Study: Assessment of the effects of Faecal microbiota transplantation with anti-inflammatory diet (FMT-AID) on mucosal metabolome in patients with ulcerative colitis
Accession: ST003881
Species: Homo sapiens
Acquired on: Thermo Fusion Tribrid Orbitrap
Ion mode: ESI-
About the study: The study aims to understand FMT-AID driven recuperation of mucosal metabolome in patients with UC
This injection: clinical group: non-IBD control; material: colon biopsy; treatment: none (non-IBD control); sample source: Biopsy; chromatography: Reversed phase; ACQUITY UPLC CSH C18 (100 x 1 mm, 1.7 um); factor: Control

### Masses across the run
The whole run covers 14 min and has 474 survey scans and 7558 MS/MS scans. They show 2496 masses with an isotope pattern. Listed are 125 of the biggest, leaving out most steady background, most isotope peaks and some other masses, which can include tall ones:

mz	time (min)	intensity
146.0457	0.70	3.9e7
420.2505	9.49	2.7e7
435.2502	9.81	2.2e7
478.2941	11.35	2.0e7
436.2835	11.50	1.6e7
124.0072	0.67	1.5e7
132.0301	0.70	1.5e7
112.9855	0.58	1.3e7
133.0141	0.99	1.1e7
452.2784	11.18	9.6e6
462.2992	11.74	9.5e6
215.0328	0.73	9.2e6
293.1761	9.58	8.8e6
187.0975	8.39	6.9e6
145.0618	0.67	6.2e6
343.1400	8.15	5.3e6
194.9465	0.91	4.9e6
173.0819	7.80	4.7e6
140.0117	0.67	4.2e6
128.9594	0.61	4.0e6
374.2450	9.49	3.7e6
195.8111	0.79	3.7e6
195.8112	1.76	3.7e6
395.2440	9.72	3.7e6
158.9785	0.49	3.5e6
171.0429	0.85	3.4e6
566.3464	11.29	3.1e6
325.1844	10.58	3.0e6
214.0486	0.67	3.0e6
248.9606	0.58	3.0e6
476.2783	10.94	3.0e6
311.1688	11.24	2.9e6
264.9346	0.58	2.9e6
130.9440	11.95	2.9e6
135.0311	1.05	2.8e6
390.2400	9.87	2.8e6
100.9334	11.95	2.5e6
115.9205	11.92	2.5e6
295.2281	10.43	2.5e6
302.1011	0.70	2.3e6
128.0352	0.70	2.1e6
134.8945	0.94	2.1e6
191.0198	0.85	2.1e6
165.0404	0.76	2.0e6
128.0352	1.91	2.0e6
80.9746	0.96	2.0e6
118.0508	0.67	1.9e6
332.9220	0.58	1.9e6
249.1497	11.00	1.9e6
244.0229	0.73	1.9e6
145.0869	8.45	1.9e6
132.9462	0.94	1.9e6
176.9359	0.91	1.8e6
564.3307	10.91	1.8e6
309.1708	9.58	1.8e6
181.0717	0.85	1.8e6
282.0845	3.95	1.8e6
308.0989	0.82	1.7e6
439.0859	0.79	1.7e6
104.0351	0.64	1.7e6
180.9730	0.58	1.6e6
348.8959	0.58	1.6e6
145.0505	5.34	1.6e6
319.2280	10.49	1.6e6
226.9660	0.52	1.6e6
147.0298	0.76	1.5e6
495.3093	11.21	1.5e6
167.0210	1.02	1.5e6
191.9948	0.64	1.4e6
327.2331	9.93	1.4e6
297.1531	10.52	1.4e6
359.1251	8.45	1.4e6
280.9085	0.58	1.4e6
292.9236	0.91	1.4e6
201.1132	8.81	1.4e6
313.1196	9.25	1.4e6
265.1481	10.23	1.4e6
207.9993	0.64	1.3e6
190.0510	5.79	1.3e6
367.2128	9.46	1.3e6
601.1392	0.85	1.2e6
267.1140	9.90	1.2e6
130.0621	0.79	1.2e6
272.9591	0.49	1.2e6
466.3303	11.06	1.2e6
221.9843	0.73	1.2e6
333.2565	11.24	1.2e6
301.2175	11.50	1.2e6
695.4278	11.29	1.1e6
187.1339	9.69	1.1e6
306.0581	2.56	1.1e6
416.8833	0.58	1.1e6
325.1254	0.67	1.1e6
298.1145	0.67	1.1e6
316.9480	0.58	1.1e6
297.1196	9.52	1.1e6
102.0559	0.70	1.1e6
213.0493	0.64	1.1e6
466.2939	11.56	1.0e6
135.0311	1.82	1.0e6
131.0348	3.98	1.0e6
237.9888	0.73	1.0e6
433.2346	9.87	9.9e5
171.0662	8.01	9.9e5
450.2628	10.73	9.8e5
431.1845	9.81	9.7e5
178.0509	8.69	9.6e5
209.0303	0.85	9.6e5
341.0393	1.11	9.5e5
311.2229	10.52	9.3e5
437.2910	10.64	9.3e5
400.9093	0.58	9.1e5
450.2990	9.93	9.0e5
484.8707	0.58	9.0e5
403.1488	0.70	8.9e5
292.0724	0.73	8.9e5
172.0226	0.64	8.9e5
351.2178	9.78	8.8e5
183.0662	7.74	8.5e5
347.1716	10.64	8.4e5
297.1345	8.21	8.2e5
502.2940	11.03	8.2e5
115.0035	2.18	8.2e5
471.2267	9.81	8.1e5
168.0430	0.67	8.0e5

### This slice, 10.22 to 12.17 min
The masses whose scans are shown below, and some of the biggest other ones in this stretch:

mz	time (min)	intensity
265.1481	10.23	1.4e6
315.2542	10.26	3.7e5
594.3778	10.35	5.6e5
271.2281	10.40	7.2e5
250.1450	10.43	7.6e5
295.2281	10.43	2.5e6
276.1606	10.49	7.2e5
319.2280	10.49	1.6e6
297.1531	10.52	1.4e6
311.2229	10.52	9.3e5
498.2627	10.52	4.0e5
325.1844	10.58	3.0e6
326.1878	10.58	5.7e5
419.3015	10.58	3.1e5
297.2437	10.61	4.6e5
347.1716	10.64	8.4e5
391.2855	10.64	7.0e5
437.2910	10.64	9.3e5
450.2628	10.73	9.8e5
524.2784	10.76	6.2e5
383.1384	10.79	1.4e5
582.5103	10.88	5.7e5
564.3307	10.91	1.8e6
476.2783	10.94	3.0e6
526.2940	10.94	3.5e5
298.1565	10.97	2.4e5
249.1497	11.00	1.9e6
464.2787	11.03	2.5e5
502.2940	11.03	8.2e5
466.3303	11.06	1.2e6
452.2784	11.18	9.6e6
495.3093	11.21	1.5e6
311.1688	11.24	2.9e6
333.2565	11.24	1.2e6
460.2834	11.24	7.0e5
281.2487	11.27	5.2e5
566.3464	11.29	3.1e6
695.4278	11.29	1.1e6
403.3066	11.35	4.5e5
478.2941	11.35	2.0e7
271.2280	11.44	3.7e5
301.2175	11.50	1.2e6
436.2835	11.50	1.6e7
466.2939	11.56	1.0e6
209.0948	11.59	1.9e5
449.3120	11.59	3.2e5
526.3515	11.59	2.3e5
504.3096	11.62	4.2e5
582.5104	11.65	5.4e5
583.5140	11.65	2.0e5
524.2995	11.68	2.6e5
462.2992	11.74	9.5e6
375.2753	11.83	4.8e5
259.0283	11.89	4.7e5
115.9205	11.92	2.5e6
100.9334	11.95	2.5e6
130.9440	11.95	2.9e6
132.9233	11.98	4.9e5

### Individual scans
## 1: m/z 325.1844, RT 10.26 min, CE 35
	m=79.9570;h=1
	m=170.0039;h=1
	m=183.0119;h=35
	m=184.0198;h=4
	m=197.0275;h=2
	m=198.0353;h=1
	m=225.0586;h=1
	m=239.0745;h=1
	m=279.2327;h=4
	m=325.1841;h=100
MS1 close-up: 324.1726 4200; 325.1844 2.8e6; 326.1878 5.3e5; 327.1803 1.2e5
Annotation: [M-H]- of C18H30O3S; a weak lead is 4-dodecan-6-ylbenzenesulfonic acid, CCCCCCC(CCCCC)c1ccc(S(=O)(=O)O)cc1 or something close to it. Likely class: Benzene and substituted derivatives.
Peak formulas, by exact mass: 325.1841 C18H29O3S- precursor; 197.0275 C9H9O3S-; 184.0198 C8H8O3S-•; 183.0119 C8H7O3S-

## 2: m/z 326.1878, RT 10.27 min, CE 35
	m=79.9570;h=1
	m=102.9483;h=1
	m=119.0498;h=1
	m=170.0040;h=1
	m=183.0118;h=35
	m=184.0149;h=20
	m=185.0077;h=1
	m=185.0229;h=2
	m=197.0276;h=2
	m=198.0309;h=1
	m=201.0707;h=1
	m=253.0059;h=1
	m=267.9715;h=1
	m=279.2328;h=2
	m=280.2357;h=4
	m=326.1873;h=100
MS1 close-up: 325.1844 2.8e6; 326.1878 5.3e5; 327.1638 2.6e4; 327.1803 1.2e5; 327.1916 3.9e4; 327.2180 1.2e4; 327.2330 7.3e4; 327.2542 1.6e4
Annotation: Likely formula C18H30O3S ([M-H]-, ion C18H29O3S-). Likely class: Benzene and substituted derivatives. The selected precursor is its M+1 isotope peak.

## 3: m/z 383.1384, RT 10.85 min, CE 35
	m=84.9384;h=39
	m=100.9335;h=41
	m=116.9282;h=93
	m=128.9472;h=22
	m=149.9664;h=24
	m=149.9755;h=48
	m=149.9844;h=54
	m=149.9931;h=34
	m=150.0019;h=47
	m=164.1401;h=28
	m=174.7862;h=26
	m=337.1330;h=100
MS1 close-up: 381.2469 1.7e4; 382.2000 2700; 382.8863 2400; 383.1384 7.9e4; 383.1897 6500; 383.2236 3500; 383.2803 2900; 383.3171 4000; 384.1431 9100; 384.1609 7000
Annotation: Precursor loses CH2O2 to 337.1330.

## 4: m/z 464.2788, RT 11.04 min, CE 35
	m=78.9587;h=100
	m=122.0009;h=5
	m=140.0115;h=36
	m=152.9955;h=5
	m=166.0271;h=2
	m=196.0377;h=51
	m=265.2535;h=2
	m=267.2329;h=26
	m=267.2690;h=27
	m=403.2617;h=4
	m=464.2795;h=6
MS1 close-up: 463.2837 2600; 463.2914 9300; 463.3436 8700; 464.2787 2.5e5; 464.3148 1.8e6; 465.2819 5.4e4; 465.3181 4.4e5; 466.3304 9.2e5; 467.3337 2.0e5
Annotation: Ion formula C22H43NO7P-; adduct and structure open.
Peak formulas, by exact mass: 464.2795 C22H43NO7P- precursor; 267.2690 C18H35O-; 267.2329 C17H31O2-; 196.0377 C5H11NO5P-; 152.9955 C3H6O5P-; 140.0115 C2H7NO4P-; 122.0009 C2H5NO3P-; 78.9587 O3P-

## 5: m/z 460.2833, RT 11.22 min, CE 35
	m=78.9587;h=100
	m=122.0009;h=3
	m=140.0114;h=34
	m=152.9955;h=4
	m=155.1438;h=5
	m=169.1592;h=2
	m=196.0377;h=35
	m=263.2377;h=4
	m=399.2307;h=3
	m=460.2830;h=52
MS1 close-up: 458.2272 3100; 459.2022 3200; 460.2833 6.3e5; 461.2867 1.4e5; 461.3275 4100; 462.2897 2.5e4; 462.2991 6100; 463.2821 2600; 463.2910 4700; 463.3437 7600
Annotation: Ion formula C23H43NO6P-; adduct and structure open. Likely class: Glycerophospholipids.
Peak formulas, by exact mass: 460.2830 C23H43NO6P- precursor; 196.0377 C5H11NO5P-; 155.1438 C10H19O-; 152.9955 C3H6O5P-; 140.0114 C2H7NO4P-; 78.9587 O3P-

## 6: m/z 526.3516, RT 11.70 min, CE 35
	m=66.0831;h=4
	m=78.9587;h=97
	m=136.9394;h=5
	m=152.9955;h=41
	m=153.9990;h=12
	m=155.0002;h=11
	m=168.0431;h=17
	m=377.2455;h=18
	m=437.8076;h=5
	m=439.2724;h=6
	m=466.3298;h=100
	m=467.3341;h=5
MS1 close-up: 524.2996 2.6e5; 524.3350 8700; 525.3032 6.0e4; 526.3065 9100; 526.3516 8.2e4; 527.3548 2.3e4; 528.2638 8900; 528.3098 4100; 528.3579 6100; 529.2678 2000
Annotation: Ion formula C25H53NO8P-; adduct and structure open.
Peak formulas, by exact mass: 466.3298 C23H49NO6P- (loss of C2H4O2); 377.2455 C19H38O5P-; 168.0431 C4H11NO4P-; 152.9955 C3H6O5P-; 78.9587 O3P-

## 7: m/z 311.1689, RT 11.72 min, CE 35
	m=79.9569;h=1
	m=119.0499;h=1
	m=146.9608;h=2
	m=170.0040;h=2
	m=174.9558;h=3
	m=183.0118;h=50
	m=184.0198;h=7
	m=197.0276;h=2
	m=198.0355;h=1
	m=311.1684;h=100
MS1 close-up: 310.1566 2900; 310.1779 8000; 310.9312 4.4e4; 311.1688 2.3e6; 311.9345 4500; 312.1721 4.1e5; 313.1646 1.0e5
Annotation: Likely formula C17H28O3S ([M-H]-, ion C17H27O3S-). Likely class: Benzene and substituted derivatives.
Ranked candidates for C17H28O3S [M-H]-: 4-undecan-3-ylbenzenesulfonic acid, CCCCCCCCC(CC)c1ccc(S(=O)(=O)O)cc1, p=13%; 4-undecan-6-ylbenzenesulfonic acid, CCCCCC(CCCCC)c1ccc(S(=O)(=O)O)cc1, p=11%; C11-LAS, CCCCCCC(CCCC)c1ccc(S(=O)(=O)O)cc1, p=7%; 4-undecan-2-ylbenzenesulfonic acid, CCCCCCCCCC(C)c1ccc(S(=O)(=O)O)cc1, p=7%; none of these, p=62%
Peak formulas, by exact mass: 311.1684 C17H27O3S- precursor; 197.0276 C9H9O3S-; 184.0198 C8H8O3S-•; 183.0118 C8H7O3S-

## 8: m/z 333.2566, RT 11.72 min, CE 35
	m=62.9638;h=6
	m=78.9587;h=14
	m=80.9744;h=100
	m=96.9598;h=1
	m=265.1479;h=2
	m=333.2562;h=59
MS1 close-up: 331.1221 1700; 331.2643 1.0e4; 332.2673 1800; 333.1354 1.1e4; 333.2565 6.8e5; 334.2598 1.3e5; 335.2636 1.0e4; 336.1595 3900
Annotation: Likely formula C18H39O3P ([M-H]-, ion C18H38O3P-).
Ranked candidates for C18H39O3P [M-H]-: CCCCCCCCCCCCCCCCCCO[PH](=O)O, p=29%; octadecan-3-yl dihydrogen phosphite, CCCCCCCCCCCCCCCC(CC)OP(O)O, p=3%; CC(C)CCCCCCCCCCCCCCCOP(O)O (in silico), p=3%; none of these, p=65%
Peak formulas, by exact mass: 333.2562 C18H38O3P- precursor; 80.9744 H2O3P-; 78.9587 O3P-

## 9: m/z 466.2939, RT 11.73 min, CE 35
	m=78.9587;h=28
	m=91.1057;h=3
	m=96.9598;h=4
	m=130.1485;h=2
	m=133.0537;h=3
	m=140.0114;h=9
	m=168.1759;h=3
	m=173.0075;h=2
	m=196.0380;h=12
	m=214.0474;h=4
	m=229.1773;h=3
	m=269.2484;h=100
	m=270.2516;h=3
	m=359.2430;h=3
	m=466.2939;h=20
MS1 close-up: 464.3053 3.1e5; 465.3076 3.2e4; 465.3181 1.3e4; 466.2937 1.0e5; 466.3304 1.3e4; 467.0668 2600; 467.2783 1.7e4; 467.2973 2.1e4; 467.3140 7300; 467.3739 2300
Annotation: lysophosphatidylethanolamine; LPE 17:0; C22H46NO7P; [M-H]-. Branching and the place of the chain on the backbone are not determined.
Peak formulas, by exact mass: 466.2939 C22H45NO7P- precursor; 269.2484 C17H33O2-; 196.0380 C5H11NO5P-; 140.0114 C2H7NO4P-; 78.9587 O3P-

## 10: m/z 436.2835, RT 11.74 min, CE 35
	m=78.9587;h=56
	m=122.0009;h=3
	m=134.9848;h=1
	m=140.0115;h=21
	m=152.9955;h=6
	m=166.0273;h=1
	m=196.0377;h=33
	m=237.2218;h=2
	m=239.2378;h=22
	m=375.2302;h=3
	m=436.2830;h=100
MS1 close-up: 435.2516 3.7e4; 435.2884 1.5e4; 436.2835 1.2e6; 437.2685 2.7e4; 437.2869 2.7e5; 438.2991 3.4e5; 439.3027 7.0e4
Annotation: Ion formula C21H43NO6P-; adduct and structure open. Likely class: Glycerophospholipids.
Peak formulas, by exact mass: 436.2830 C21H43NO6P- precursor; 375.2302 C19H36O5P- (loss of C2H7NO); 239.2378 C16H31O-; 196.0377 C5H11NO5P-; 152.9955 C3H6O5P-; 140.0115 C2H7NO4P-; 122.0009 C2H5NO3P-; 78.9587 O3P-

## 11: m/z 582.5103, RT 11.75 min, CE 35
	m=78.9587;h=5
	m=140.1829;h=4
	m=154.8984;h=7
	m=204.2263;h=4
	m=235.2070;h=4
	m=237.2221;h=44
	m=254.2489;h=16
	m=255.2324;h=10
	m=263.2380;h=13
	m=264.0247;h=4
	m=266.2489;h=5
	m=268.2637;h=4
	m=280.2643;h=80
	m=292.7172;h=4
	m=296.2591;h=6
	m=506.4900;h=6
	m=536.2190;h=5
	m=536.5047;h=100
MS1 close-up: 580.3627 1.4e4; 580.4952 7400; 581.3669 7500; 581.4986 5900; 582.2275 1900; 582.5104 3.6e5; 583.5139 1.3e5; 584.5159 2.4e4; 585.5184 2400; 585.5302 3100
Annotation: Ion formula C35H68NO5-; adduct and structure open. Likely class: Sphingolipids.
Peak formulas, by exact mass: 536.5047 C34H66NO3- (loss of CH2O2); 296.2591 C18H34NO2-; 280.2643 C18H34NO-; 268.2637 C17H34NO-; 266.2489 C17H32NO-; 263.2380 C18H31O-; 255.2324 C16H31O2-; 254.2489 C16H32NO-; 237.2221 C16H29O-

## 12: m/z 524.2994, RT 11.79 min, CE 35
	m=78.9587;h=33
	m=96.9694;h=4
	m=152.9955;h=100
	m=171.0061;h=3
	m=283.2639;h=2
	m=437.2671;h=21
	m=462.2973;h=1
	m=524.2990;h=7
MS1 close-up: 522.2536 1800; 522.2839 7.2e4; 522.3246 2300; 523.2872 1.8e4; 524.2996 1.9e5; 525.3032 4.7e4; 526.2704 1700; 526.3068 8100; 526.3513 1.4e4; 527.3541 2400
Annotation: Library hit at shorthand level: LPS 18:0 | C24H48NO9P | [M-H]-.
Peak formulas, by exact mass: 524.2990 C24H47NO9P- precursor; 437.2671 C21H42O7P- (loss of C3H5NO2); 283.2639 C18H35O2-; 171.0061 C3H8O6P-; 152.9955 C3H6O5P-; 78.9587 O3P-

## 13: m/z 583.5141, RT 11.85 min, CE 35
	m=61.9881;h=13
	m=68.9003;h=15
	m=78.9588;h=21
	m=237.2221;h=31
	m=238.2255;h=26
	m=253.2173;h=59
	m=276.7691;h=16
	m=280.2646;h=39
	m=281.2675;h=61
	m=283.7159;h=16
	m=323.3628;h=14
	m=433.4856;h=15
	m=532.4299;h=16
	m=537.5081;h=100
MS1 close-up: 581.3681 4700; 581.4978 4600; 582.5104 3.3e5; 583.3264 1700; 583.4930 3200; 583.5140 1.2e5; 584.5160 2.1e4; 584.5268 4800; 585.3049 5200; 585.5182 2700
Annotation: Ion formula C35H68NO5-; adduct and structure open. The selected precursor is its M+1 isotope peak.

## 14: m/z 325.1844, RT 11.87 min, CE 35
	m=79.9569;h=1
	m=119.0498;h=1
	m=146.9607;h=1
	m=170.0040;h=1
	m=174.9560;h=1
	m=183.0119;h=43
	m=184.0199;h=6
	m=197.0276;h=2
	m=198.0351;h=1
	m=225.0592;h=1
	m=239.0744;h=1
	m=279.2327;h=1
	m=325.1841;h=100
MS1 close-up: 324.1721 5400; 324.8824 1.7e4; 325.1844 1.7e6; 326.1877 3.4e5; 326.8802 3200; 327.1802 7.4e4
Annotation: [M-H]- of C18H30O3S; a weak lead is 4-dodecan-6-ylbenzenesulfonic acid, CCCCCCC(CCCCC)c1ccc(S(=O)(=O)O)cc1 or something close to it. Likely class: Benzene and substituted derivatives.
Peak formulas, by exact mass: 325.1841 C18H29O3S- precursor; 197.0276 C9H9O3S-; 184.0199 C8H8O3S-•; 183.0119 C8H7O3S-

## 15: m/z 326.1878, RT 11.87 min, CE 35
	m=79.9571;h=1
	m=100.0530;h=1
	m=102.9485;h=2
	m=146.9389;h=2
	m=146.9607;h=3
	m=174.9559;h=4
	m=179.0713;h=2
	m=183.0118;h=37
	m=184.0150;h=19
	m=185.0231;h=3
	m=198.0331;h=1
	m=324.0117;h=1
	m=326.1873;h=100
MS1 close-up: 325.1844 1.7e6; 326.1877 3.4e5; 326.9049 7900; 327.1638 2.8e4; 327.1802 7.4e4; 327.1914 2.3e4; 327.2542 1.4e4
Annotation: [M-H]- of C18H30O3S; a weak lead is 4-dodecan-6-ylbenzenesulfonic acid, CCCCCCC(CCCCC)c1ccc(S(=O)(=O)O)cc1 or something close to it. Likely class: Benzene and substituted derivatives. The selected precursor is its M+1 isotope peak.

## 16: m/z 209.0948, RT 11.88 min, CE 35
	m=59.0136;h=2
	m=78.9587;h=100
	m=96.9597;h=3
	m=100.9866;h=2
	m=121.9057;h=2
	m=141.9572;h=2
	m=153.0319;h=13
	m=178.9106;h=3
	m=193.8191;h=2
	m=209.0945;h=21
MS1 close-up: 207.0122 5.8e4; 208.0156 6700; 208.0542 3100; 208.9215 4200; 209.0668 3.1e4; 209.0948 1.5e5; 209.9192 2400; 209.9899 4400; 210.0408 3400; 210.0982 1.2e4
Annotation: [M-H]- of C8H19O4P; a weak lead is Di-n-butyl phosphate, CCCCOP(=O)(O)OCCCC or something close to it. Likely class: Organic phosphoric acids and derivatives.
Ranked candidates for C8H19O4P [M-H]-: Di-n-butyl phosphate, CCCCOP(=O)(O)OCCCC, p=45%; ditert-butyl hydrogen phosphate, CC(C)(C)OP(=O)(O)OC(C)(C)C, p=4%; bis(2-methylpropyl) hydrogen phosphate, CC(C)COP(=O)(O)OCC(C)C, p=4%; none of these, p=47%
Peak formulas, by exact mass: 209.0945 C8H18O4P- precursor; 153.0319 C4H10O4P- (loss of C4H8); 78.9587 O3P-

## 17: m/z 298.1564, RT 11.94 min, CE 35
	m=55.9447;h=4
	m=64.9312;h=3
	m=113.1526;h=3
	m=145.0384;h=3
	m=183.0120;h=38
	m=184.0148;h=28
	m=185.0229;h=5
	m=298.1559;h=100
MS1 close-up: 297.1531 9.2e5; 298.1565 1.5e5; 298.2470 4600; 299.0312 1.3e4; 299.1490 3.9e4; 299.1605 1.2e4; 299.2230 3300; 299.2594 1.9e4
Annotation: Likely formula C16H26O3S ([M-H]-, ion C16H25O3S-). The selected precursor is its M+1 isotope peak.

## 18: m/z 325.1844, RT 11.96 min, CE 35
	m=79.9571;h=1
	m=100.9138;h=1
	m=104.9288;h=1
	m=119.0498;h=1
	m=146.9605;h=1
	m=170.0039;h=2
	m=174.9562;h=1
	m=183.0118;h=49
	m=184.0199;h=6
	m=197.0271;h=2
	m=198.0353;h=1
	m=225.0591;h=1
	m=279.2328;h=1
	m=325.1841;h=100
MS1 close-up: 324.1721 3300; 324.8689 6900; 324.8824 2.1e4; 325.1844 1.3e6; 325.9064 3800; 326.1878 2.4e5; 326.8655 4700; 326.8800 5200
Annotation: [M-H]- of C18H30O3S; a weak lead is 4-dodecan-6-ylbenzenesulfonic acid, CCCCCCC(CCCCC)c1ccc(S(=O)(=O)O)cc1 or something close to it.
Peak formulas, by exact mass: 325.1841 C18H29O3S- precursor; 197.0271 C9H9O3S-; 184.0199 C8H8O3S-•; 183.0118 C8H7O3S-

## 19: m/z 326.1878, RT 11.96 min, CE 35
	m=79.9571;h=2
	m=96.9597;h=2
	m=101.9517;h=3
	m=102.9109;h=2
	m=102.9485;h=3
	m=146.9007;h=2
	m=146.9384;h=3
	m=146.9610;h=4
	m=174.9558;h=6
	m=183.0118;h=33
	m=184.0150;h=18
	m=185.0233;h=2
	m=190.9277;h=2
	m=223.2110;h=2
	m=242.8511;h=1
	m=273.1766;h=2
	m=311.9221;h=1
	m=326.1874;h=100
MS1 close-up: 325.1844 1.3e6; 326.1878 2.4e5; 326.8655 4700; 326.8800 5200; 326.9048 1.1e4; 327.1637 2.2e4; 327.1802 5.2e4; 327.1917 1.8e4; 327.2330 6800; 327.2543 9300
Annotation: Likely formula C18H30O3S ([M-H]-, ion C18H29O3S-). Likely class: Benzene and substituted derivatives. The selected precursor is its M+1 isotope peak.

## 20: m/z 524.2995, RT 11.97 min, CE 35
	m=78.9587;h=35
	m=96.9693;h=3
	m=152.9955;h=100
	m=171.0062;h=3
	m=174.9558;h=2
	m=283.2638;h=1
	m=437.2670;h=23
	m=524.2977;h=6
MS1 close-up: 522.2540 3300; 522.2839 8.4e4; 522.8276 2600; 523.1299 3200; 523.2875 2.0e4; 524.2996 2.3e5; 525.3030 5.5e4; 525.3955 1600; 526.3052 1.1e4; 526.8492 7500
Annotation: C24H48NO9P, seen as [M-H]-: LPS 18:0. Compound class: lysophosphatidylserine.
Peak formulas, by exact mass: 524.2977 C24H47NO9P- precursor; 437.2670 C21H42O7P- (loss of C3H5NO2); 283.2638 C18H35O2-; 171.0062 C3H8O6P-; 152.9955 C3H6O5P-; 78.9587 O3P-

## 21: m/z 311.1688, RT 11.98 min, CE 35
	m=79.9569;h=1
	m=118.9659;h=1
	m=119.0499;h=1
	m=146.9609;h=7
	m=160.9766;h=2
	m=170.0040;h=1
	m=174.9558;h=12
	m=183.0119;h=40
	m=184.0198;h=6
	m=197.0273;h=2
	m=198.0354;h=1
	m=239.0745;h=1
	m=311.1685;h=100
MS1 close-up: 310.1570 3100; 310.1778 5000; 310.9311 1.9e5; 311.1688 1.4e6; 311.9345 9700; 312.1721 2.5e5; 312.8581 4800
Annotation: Likely formula C17H28O3S ([M-H]-, ion C17H27O3S-).
Ranked candidates for C17H28O3S [M-H]-: 4-undecan-3-ylbenzenesulfonic acid, CCCCCCCCC(CC)c1ccc(S(=O)(=O)O)cc1, p=12%; 4-undecan-6-ylbenzenesulfonic acid, CCCCCC(CCCCC)c1ccc(S(=O)(=O)O)cc1, p=11%; 4-undecan-2-ylbenzenesulfonic acid, CCCCCCCCCC(C)c1ccc(S(=O)(=O)O)cc1, p=6%; C11-LAS, CCCCCCC(CCCC)c1ccc(S(=O)(=O)O)cc1, p=5%; none of these, p=66%
Peak formulas, by exact mass: 311.1685 C17H27O3S- precursor; 197.0273 C9H9O3S-; 184.0198 C8H8O3S-•; 183.0119 C8H7O3S-

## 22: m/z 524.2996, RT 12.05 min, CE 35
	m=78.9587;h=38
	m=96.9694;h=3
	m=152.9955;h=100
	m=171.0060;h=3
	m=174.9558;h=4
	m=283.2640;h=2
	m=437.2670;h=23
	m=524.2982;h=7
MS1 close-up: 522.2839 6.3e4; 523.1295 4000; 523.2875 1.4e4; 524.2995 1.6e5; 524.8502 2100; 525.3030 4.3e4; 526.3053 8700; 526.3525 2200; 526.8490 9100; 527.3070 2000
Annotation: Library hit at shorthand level: LPS 18:0 | C24H48NO9P | [M-H]-.
Peak formulas, by exact mass: 524.2982 C24H47NO9P- precursor; 437.2670 C21H42O7P- (loss of C3H5NO2); 283.2640 C18H35O2-; 171.0060 C3H8O6P-; 152.9955 C3H6O5P-; 78.9587 O3P-

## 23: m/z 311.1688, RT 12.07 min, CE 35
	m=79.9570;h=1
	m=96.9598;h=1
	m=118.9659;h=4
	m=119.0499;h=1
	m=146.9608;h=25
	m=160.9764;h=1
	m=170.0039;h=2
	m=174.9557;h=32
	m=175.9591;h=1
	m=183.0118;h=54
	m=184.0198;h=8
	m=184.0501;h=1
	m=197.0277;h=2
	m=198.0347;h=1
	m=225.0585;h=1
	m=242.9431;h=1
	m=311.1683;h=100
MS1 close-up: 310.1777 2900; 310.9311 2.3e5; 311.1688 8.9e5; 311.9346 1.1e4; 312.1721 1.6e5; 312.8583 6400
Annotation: Likely formula C17H28O3S ([M-H]-, ion C17H27O3S-). Likely class: Benzene and substituted derivatives.
Ranked candidates for C17H28O3S [M-H]-: 4-undecan-3-ylbenzenesulfonic acid, CCCCCCCCC(CC)c1ccc(S(=O)(=O)O)cc1, p=12%; 4-undecan-6-ylbenzenesulfonic acid, CCCCCC(CCCCC)c1ccc(S(=O)(=O)O)cc1, p=11%; 4-undecan-2-ylbenzenesulfonic acid, CCCCCCCCCC(C)c1ccc(S(=O)(=O)O)cc1, p=6%; C11-LAS, CCCCCCC(CCCC)c1ccc(S(=O)(=O)O)cc1, p=5%; none of these, p=66%
Peak formulas, by exact mass: 311.1683 C17H27O3S- precursor; 197.0277 C9H9O3S-; 184.0198 C8H8O3S-•; 183.0118 C8H7O3S-

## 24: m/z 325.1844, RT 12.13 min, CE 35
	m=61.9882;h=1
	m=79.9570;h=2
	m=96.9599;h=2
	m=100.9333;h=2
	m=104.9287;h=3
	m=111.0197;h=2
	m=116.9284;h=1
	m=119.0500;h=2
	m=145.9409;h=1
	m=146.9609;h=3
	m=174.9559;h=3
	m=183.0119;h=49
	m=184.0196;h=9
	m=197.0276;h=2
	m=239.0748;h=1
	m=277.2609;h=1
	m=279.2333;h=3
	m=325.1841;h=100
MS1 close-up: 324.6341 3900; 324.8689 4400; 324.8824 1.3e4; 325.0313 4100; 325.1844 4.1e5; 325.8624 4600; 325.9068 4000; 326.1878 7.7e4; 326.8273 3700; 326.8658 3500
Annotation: Likely formula C18H30O3S ([M-H]-, ion C18H29O3S-). Likely class: Benzene and substituted derivatives.
Ranked candidates for C18H30O3S [M-H]-: 4-dodecan-2-ylbenzenesulfonic acid, CCCCCCCCCCC(C)c1ccc(S(=O)(=O)O)cc1, p=23%; 4-dodecan-3-ylbenzenesulfonic acid, CCCCCCCCCC(CC)c1ccc(S(=O)(=O)O)cc1, p=10%; Dodecylbenzenesulfonic acid, CCCCCCCCCCCCc1ccc(S(=O)(=O)O)cc1, p=3%; none of these, p=64%
Peak formulas, by exact mass: 325.1841 C18H29O3S- precursor; 197.0276 C9H9O3S-; 184.0196 C8H8O3S-•; 183.0119 C8H7O3S-

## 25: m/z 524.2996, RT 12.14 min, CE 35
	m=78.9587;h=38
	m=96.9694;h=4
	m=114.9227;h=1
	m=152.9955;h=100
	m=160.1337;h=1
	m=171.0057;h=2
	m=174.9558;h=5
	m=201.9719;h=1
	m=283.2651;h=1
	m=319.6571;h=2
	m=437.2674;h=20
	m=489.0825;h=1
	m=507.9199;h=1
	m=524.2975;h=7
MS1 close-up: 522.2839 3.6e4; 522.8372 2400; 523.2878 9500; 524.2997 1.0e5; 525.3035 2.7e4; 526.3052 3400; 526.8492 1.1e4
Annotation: C24H48NO9P, seen as [M-H]-: LPS 18:0.
Peak formulas, by exact mass: 524.2975 C24H47NO9P- precursor; 437.2674 C21H42O7P- (loss of C3H5NO2); 171.0057 C3H8O6P-; 152.9955 C3H6O5P-; 78.9587 O3P-

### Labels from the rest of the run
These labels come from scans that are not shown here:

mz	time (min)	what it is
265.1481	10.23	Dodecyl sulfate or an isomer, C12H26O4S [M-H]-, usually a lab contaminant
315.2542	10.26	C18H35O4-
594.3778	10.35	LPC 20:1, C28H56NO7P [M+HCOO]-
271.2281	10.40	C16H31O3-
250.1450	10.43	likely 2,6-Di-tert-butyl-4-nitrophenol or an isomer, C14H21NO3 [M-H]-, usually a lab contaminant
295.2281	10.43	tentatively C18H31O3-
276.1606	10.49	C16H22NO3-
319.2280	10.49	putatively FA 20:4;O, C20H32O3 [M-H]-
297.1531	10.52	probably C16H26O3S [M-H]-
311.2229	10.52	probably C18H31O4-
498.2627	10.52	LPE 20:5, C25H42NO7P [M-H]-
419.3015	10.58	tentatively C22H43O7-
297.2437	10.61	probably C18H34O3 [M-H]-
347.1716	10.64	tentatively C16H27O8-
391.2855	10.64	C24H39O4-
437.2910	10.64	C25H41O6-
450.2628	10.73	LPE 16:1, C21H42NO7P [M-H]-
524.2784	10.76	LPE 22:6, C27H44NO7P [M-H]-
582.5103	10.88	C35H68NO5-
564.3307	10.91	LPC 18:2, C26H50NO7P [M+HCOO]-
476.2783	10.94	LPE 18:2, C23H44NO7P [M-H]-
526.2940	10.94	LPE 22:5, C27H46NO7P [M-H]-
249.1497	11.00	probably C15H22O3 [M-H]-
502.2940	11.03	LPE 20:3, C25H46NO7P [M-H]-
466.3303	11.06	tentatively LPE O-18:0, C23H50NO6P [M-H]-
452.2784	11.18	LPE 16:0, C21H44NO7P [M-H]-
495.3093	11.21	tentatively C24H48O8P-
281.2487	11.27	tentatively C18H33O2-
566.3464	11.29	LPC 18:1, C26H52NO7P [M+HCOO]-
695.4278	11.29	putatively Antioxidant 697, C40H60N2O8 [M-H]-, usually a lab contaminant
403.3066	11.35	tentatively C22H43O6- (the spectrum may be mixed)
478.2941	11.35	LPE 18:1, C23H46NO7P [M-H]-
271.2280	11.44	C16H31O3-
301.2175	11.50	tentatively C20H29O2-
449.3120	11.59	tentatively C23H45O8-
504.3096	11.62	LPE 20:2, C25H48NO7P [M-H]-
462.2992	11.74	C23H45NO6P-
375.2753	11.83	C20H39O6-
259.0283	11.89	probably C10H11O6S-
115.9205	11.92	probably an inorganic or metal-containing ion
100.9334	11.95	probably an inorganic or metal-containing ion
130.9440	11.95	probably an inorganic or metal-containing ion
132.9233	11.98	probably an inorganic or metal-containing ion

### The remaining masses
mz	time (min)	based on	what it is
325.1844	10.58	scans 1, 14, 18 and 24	tentatively 4-dodecan-6-ylbenzenesulfonic acid or an isomer, C18H30O3S [M-H]-, usually a lab contaminant
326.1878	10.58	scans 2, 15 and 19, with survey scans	probably an isotope peak of 325.1844
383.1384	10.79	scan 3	unassigned
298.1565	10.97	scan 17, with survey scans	probably an isotope peak of 297.1531
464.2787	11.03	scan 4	C22H43NO7P-
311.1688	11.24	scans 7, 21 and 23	probably C17H28O3S [M-H]-
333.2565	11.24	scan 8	probably C18H39O3P [M-H]-
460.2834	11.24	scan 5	C23H43NO6P-
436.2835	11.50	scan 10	C21H43NO6P-
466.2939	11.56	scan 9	LPE 17:0, C22H46NO7P [M-H]-
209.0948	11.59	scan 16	tentatively Di-n-butyl phosphate or an isomer, C8H19O4P [M-H]-, usually a lab contaminant
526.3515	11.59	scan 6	C25H53NO8P-
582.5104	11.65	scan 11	C35H68NO5-
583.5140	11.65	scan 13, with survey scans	probably an isotope peak of 582.5104
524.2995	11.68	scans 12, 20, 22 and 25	putatively LPS 18:0, C24H48NO9P [M-H]-